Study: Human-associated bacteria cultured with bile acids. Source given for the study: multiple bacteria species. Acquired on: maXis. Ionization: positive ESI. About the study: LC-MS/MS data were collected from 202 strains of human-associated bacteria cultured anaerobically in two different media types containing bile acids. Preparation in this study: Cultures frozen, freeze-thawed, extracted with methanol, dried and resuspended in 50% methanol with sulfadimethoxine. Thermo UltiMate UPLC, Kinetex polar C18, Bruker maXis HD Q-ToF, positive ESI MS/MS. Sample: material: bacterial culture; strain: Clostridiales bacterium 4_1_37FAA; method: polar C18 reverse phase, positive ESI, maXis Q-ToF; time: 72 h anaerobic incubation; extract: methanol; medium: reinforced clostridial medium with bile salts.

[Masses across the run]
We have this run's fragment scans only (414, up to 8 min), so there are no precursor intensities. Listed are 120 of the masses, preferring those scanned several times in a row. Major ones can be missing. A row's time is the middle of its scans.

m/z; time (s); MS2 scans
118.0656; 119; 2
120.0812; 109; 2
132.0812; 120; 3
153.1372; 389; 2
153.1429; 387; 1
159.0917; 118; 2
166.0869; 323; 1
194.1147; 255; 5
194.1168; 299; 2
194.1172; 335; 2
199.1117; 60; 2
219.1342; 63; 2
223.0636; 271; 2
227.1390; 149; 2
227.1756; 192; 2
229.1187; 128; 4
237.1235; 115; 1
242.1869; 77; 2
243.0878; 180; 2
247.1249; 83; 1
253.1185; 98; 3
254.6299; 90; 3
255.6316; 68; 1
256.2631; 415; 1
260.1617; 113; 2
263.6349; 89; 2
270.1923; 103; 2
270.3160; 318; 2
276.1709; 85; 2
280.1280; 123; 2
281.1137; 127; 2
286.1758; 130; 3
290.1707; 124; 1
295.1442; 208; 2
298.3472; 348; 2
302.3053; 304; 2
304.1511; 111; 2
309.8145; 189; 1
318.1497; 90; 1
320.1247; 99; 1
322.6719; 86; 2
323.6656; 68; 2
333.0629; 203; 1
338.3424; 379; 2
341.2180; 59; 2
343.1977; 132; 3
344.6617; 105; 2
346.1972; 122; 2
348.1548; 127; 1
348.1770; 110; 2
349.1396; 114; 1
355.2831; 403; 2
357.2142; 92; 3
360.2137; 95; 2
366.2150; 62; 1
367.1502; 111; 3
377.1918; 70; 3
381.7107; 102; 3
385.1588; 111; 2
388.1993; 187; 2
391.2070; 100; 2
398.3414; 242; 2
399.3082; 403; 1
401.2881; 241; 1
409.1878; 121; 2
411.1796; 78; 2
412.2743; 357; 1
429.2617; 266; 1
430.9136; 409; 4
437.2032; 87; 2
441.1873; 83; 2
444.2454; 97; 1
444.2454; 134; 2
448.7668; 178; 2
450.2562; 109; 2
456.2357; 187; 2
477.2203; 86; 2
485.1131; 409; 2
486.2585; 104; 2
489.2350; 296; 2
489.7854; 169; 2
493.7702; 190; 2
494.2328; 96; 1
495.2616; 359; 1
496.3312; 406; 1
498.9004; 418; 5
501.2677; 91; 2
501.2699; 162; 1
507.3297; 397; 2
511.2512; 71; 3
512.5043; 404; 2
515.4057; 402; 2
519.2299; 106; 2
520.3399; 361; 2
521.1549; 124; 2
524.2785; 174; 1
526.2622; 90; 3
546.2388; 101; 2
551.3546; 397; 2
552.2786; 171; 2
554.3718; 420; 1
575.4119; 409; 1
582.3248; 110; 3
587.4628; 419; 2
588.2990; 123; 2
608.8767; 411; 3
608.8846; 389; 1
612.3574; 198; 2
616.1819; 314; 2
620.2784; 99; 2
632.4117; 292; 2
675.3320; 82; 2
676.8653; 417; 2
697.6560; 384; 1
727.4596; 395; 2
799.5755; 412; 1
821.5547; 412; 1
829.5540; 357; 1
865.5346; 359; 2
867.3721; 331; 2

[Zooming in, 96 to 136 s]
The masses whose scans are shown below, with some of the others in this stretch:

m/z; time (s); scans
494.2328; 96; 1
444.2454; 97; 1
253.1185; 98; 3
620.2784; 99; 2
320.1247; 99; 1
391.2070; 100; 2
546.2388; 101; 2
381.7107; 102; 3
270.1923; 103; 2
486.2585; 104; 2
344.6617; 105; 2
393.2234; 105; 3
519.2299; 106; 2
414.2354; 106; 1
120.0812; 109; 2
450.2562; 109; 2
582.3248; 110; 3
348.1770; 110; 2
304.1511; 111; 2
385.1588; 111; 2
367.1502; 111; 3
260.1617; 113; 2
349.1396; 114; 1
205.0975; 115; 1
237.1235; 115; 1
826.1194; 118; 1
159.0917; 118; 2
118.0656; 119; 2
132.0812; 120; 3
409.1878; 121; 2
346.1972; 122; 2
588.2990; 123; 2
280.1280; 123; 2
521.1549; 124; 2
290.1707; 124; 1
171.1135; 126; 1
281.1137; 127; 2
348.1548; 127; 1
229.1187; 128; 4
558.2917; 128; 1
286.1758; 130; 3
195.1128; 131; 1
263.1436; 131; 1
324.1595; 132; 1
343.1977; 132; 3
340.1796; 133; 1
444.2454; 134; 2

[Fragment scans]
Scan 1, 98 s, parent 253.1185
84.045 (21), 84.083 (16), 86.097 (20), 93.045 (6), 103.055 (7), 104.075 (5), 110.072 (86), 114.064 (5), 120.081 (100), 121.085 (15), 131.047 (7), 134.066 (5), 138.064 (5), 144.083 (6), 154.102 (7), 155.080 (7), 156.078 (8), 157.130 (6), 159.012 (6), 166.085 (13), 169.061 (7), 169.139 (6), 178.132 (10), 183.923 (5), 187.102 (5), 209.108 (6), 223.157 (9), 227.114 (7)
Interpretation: Tentatively Ser-phe, NC(CO)C(=O)NC(Cc1ccccc1)C(=O)O or a related isomer (C12H16N2O4, [M+H]+). Likely class: Carboxylic acids and derivatives.
Ranked candidates for C12H16N2O4 [M+H]+: Ser-phe, NC(CO)C(=O)NC(Cc1ccccc1)C(=O)O 0.27 | H-Phe-Ser-OH, NC(Cc1ccccc1)C(=O)NC(CO)C(=O)O 0.05 | none of these 0.68
Fragment ions: 84.045: C4H6NO+ | 86.097: C5H12N+ | 93.045: C5H5N2+ | 120.081: C8H10N+ | 169.061: C7H9N2O3+ loss of C5H8O

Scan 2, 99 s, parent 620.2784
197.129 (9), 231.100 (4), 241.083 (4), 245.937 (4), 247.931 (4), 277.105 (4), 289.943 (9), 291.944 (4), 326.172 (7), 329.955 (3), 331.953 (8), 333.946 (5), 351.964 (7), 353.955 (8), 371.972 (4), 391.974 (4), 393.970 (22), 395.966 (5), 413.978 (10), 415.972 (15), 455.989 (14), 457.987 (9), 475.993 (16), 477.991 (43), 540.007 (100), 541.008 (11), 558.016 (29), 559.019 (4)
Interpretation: The ion is C25H42N5O13+. This scan alone may not settle the call. Much of the strong signal is not assigned to this ion.

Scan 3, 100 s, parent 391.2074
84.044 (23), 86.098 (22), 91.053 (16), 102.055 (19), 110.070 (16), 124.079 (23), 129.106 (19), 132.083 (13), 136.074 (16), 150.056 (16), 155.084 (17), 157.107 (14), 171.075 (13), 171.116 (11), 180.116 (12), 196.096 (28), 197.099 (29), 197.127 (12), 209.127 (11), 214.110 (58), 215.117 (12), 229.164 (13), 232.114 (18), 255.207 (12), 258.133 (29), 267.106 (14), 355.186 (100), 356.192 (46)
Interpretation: Tentative composition C17H31N2O8+. This scan alone may not settle the call.

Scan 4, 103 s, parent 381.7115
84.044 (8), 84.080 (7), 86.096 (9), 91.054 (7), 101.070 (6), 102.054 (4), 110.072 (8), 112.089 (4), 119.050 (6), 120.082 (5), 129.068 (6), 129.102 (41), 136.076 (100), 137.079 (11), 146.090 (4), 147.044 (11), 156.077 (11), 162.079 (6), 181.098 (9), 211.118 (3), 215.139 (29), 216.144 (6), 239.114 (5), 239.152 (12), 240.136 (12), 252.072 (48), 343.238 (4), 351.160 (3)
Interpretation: Low-mass fragments fit 136.076 C8H10NO+, 120.082 C8H10N+, 91.054 C7H7+, 86.096 C5H12N+, 84.080 C5H10N+, 84.044 C4H6NO+.

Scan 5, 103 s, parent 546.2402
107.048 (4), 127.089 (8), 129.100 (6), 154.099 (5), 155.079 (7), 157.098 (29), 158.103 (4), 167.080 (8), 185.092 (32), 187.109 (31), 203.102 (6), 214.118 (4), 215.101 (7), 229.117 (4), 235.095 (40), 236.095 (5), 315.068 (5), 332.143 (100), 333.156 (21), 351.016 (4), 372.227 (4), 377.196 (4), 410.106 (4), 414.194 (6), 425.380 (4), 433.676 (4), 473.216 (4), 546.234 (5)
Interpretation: Tentative composition C22H36N5O11+. This scan alone may not settle the call.
Fragment ions: 157.098: C7H13N2O2+ | 185.092: C8H13N2O3+ | 187.109: C8H15N2O3+ | 203.102: C8H15N2O4+ | 214.118: C9H16N3O3+ | 235.095: C11H13N3O3+• | 315.068: C8H15N2O11+ | 372.227: C21H30N3O3+ | 473.216: C21H33N2O10+ loss of CH3N3O

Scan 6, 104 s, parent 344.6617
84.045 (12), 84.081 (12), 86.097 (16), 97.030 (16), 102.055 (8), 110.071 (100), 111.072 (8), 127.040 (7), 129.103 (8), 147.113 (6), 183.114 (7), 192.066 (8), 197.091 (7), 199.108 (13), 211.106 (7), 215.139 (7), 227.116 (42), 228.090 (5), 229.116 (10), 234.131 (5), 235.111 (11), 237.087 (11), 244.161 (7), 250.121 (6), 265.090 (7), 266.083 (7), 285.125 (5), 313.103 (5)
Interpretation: Low-mass fragments fit 129.103 C6H13N2O+, 127.040 C6H7O3+, 110.071 C5H8N3+, 102.055 C4H8NO2+, 86.097 C5H12N+, 84.081 C5H10N+, 84.045 C4H6NO+.

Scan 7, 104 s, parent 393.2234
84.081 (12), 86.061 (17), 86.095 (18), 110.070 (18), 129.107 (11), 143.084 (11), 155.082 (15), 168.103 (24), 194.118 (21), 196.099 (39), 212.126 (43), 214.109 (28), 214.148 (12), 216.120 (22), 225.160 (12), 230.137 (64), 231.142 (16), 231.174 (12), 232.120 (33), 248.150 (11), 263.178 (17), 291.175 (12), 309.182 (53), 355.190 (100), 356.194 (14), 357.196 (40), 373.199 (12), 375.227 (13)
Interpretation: Tentative composition C17H33N2O8+. This scan alone may not settle the call.

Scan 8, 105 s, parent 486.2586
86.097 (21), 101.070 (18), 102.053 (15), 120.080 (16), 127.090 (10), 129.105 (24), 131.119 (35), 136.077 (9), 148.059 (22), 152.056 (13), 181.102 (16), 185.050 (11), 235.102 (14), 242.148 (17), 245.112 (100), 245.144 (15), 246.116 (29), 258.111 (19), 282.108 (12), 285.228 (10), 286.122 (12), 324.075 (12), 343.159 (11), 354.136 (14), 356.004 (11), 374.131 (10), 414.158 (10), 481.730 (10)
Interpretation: Tentative composition C21H36N5O8+. This scan alone may not settle the call.
Fragment ions: 86.097: C5H12N+ | 120.080: C8H10N+ | 131.119: C6H15N2O+ | 152.056: C4H10NO5+ | 181.102: C14H13+ | 245.112: C10H17N2O5+ | 282.108: C12H16N3O5+ | 285.228: C14H29N4O2+ | 374.131: C13H20N5O8+

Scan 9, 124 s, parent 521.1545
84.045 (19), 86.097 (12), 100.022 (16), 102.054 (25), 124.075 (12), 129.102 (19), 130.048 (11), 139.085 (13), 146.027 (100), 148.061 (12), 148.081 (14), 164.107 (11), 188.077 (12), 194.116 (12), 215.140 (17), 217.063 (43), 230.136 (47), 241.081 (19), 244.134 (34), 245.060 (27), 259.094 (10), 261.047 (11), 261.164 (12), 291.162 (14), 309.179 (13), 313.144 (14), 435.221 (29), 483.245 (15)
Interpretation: Low-mass fragments fit 86.097 C5H12N+, 84.045 C4H6NO+.

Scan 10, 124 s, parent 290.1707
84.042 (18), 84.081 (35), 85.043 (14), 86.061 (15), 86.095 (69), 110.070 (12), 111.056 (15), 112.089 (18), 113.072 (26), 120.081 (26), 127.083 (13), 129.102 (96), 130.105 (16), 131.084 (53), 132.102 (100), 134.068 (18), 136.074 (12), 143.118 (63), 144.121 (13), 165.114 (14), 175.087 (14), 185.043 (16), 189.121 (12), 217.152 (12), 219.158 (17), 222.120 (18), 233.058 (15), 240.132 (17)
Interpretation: Likely formula C12H23N3O5 ([M+H]+, ion C12H24N3O5+).
Ranked candidates for C12H23N3O5 [M+H]+: Thr-Gly-Ile, CCC(C)C(NC(=O)CNC(=O)C(N)C(C)O)C(=O)O 0.07 | Thr-Gly-Leu, CC(C)CC(NC(=O)CNC(=O)C(N)C(C)O)C(=O)O 0.07 | Ser-Ala-Ile, CCC(C)C(NC(=O)C(C)NC(=O)C(N)CO)C(=O)O 0.06 | Ala-Ser-Ile, CCC(C)C(NC(=O)C(CO)NC(=O)C(C)N)C(=O)O 0.05 | none of these 0.75
Fragment ions: 84.081: C5H10N+ | 86.061: C4H8NO+ | 111.056: C5H7N2O+ | 113.072: C5H9N2O+ | 120.081: C8H10N+ | 129.102: C6H13N2O+ | 132.102: C6H14NO2+ | 143.118: C7H15N2O+ | 165.114: C10H15NO+• | 175.087: C10H11N2O+

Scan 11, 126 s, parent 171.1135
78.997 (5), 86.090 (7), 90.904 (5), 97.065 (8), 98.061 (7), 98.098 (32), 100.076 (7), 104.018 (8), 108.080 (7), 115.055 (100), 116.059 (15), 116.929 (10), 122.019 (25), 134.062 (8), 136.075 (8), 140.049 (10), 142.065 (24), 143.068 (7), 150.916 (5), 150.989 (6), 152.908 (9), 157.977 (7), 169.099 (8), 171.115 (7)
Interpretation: The ion is C8H15N2O2+. This scan alone may not settle the call. Much of the strong signal is not assigned to this ion.

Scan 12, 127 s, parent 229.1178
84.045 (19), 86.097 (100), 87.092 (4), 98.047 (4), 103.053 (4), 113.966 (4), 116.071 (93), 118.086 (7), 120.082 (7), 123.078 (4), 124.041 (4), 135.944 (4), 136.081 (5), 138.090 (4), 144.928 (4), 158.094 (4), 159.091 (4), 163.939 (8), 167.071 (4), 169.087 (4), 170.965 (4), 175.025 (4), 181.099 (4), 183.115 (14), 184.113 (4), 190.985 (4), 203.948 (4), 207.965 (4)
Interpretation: Likely formula C10H16N2O4 ([M+H]+, ion C10H17N2O4+).
Fragment ions: 84.045: C4H6NO+ | 86.097: C5H12N+ | 116.071: C5H10NO2+ | 118.086: C5H12NO2+ | 167.071: C9H11O3+ loss of CH6N2O | 169.087: C9H13O3+ loss of CH4N2O

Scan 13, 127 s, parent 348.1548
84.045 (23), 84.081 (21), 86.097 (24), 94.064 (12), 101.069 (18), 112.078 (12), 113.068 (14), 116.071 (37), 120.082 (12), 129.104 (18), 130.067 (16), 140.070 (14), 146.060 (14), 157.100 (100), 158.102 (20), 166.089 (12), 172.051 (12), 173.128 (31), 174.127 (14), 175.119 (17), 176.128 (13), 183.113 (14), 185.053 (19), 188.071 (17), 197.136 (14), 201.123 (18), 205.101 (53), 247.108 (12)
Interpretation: Likely formula C17H21N3O5 ([M+H]+, ion C17H22N3O5+). This scan alone may not settle the call.
Fragment ions: 84.045: C4H6NO+ | 84.081: C5H10N+ | 86.097: C5H12N+ | 94.064: C6H8N+ | 116.071: C5H10NO2+ | 140.070: C7H10NO2+ | 146.060: C9H8NO+ | 172.051: C9H6N3O+ | 173.128: C8H17N2O2+ | 174.127: C12H16N+ | 183.113: C9H15N2O2+ | 188.071: C11H10NO2+ | 201.123: C9H17N2O3+ | 205.101: C16H13+ | 247.108: C13H15N2O3+

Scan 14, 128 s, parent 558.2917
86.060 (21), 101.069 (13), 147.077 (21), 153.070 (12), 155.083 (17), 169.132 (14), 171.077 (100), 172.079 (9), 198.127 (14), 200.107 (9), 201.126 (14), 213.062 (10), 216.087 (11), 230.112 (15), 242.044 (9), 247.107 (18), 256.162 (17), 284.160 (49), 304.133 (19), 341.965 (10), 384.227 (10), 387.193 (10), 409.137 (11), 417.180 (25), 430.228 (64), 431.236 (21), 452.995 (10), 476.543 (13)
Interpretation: Low-mass fragments fit 147.077 C5H11N2O3+, 86.060 C4H8NO+.

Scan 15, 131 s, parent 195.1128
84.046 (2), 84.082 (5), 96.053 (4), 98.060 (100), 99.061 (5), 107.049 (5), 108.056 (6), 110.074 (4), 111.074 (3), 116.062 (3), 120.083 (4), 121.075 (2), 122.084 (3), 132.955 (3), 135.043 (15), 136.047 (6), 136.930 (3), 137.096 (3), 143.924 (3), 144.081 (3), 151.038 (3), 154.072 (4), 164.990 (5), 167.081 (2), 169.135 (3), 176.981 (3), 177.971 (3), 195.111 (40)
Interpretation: The ion is C10H15N2O2+. This scan alone may not settle the call.
Fragment ions: 84.082: C5H10N+ | 98.060: C5H8NO+ loss of C5H7NO | 107.049: C7H7O+ loss of C3H8N2O | 195.111: C10H15N2O2+ precursor

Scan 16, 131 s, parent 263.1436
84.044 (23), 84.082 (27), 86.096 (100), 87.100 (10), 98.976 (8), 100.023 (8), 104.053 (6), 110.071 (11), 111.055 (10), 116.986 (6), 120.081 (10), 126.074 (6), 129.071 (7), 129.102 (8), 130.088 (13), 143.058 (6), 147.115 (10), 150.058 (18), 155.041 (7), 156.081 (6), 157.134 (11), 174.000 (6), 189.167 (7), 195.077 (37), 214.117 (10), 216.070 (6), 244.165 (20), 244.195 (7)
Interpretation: Likely formula C11H22N2O3S ([M+H]+, ion C11H23N2O3S+).
Ranked candidates for C11H22N2O3S [M+H]+: Leu-met, CSCCC(NC(=O)C(N)CC(C)C)C(=O)O 0.17 | H-Ile-Met-OH, CCC(C)C(N)C(=O)NC(CCSC)C(=O)O 0.06 | none of these 0.77
Fragment ions: 84.044: C4H6NO+ | 84.082: C5H10N+ | 86.096: C5H12N+ | 100.023: C4H6NS+ | 104.053: C4H10NS+ | 111.055: C5H7N2O+ | 120.081: C8H10N+ | 129.102: C6H13N2O+ | 150.058: C5H12NO2S+ | 157.134: C8H17N2O+

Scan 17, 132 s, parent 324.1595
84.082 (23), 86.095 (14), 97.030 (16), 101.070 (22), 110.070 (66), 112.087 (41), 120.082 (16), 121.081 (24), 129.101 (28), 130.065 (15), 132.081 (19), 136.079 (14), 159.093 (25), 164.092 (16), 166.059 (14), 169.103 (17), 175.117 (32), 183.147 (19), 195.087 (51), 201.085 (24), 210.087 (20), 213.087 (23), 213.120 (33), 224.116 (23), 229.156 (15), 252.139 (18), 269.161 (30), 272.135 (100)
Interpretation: Tentative composition C20H22NO3+. This scan alone may not settle the call. Much of the strong signal is not assigned to this ion.

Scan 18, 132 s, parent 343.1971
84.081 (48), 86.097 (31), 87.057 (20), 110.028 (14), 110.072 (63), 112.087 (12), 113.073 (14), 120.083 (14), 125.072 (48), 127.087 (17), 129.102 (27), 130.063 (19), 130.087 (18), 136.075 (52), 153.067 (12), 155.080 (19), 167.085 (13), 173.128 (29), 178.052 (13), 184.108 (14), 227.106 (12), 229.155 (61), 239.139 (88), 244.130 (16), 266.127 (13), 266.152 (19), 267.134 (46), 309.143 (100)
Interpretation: Likely formula C15H26N4O5 ([M+H]+, ion C15H27N4O5+).
Fragment ions: 84.081: C5H10N+ | 86.097: C5H12N+ | 110.072: C5H8N3+ | 112.087: C5H10N3+ | 125.072: C6H9N2O+ | 127.087: C6H11N2O+ | 129.102: C6H13N2O+ | 130.087: C6H12NO2+ | 136.075: C6H8N4+• | 153.067: C7H9N2O2+ | 167.085: C13H11+ | 173.128: C8H17N2O2+ | 184.108: C8H14N3O2+ | 227.106: C13H13N3O+• | 229.155: C11H21N2O3+ | 239.139: C12H19N2O3+ | 244.130: C10H18N3O4+ loss of C5H9NO | 266.127: C13H18N2O4+• | 267.134: C13H19N2O4+ loss of C2H8N2O

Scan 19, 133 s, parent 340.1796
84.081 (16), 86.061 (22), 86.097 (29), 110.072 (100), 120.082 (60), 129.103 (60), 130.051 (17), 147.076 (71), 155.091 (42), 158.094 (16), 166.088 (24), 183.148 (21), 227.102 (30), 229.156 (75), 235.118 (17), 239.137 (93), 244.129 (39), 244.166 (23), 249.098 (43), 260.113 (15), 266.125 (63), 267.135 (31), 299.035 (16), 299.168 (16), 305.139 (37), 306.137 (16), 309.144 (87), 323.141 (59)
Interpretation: Low-mass fragments fit 129.103 C6H13N2O+, 86.097 C5H12N+, 86.061 C4H8NO+, 84.081 C5H10N+.

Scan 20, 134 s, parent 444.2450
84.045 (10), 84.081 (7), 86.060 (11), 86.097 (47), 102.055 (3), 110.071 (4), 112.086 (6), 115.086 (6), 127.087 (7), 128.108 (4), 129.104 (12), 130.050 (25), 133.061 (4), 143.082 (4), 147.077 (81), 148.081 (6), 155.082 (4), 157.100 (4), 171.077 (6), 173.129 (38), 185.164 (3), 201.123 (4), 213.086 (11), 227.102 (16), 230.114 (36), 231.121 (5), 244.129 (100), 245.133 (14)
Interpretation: Tentative composition C19H34N5O7+.
Fragment ions: 84.045: C4H6NO+ | 84.081: C5H10N+ | 86.060: C4H8NO+ | 86.097: C5H12N+ | 110.071: C5H8N3+ | 112.086: C5H10N3+ | 115.086: C5H11N2O+ | 127.087: C6H11N2O+ | 130.050: C5H8NO3+ | 133.061: C4H9N2O3+ | 147.077: C5H11N2O3+ | 155.082: C7H11N2O2+ | 171.077: C7H11N2O3+ | 173.129: C8H17N2O2+ | 213.086: C9H13N2O4+ | 227.102: C10H15N2O4+ | 230.114: C9H16N3O4+ | 244.129: C10H18N3O4+

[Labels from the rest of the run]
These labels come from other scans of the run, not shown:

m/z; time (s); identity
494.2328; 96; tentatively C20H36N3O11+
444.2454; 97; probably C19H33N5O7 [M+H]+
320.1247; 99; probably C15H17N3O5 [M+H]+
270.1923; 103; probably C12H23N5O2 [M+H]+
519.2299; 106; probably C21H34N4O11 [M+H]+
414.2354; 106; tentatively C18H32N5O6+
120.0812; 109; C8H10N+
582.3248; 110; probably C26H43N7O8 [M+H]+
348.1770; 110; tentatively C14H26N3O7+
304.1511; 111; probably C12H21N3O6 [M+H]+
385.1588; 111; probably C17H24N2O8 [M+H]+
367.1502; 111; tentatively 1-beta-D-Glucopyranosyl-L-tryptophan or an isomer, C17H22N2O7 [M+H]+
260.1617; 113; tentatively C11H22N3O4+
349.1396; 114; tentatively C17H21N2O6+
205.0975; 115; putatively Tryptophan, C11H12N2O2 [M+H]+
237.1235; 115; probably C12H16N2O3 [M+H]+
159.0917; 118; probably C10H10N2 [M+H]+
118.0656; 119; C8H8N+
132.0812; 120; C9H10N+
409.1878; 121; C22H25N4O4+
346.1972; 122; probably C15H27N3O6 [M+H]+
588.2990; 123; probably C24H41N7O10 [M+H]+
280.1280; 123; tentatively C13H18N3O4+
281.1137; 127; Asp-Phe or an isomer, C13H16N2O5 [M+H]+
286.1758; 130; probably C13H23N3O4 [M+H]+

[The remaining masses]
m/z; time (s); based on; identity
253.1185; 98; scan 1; tentatively Ser-phe or an isomer, C12H16N2O4 [M+H]+
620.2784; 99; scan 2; probably C25H42N5O13+ (the spectrum may be mixed)
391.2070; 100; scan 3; tentatively C17H31N2O8+
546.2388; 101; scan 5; tentatively C22H36N5O11+
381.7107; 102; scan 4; unassigned
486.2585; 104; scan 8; tentatively C21H36N5O8+
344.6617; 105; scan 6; unassigned
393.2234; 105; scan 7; tentatively C17H33N2O8+
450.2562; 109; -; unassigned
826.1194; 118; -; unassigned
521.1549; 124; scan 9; unassigned
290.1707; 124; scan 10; probably C12H23N3O5 [M+H]+
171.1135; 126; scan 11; probably C8H15N2O2+ (the spectrum may be mixed)
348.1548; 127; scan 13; probably C17H21N3O5 [M+H]+
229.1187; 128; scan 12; probably C10H16N2O4 [M+H]+
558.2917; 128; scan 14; unassigned
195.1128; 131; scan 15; probably C10H15N2O2+
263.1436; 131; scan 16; probably C11H22N2O3S [M+H]+
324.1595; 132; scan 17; tentatively C20H22NO3+ (the spectrum may be mixed)
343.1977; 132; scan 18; probably C15H26N4O5 [M+H]+
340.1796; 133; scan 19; unassigned
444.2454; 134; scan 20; tentatively C19H34N5O7+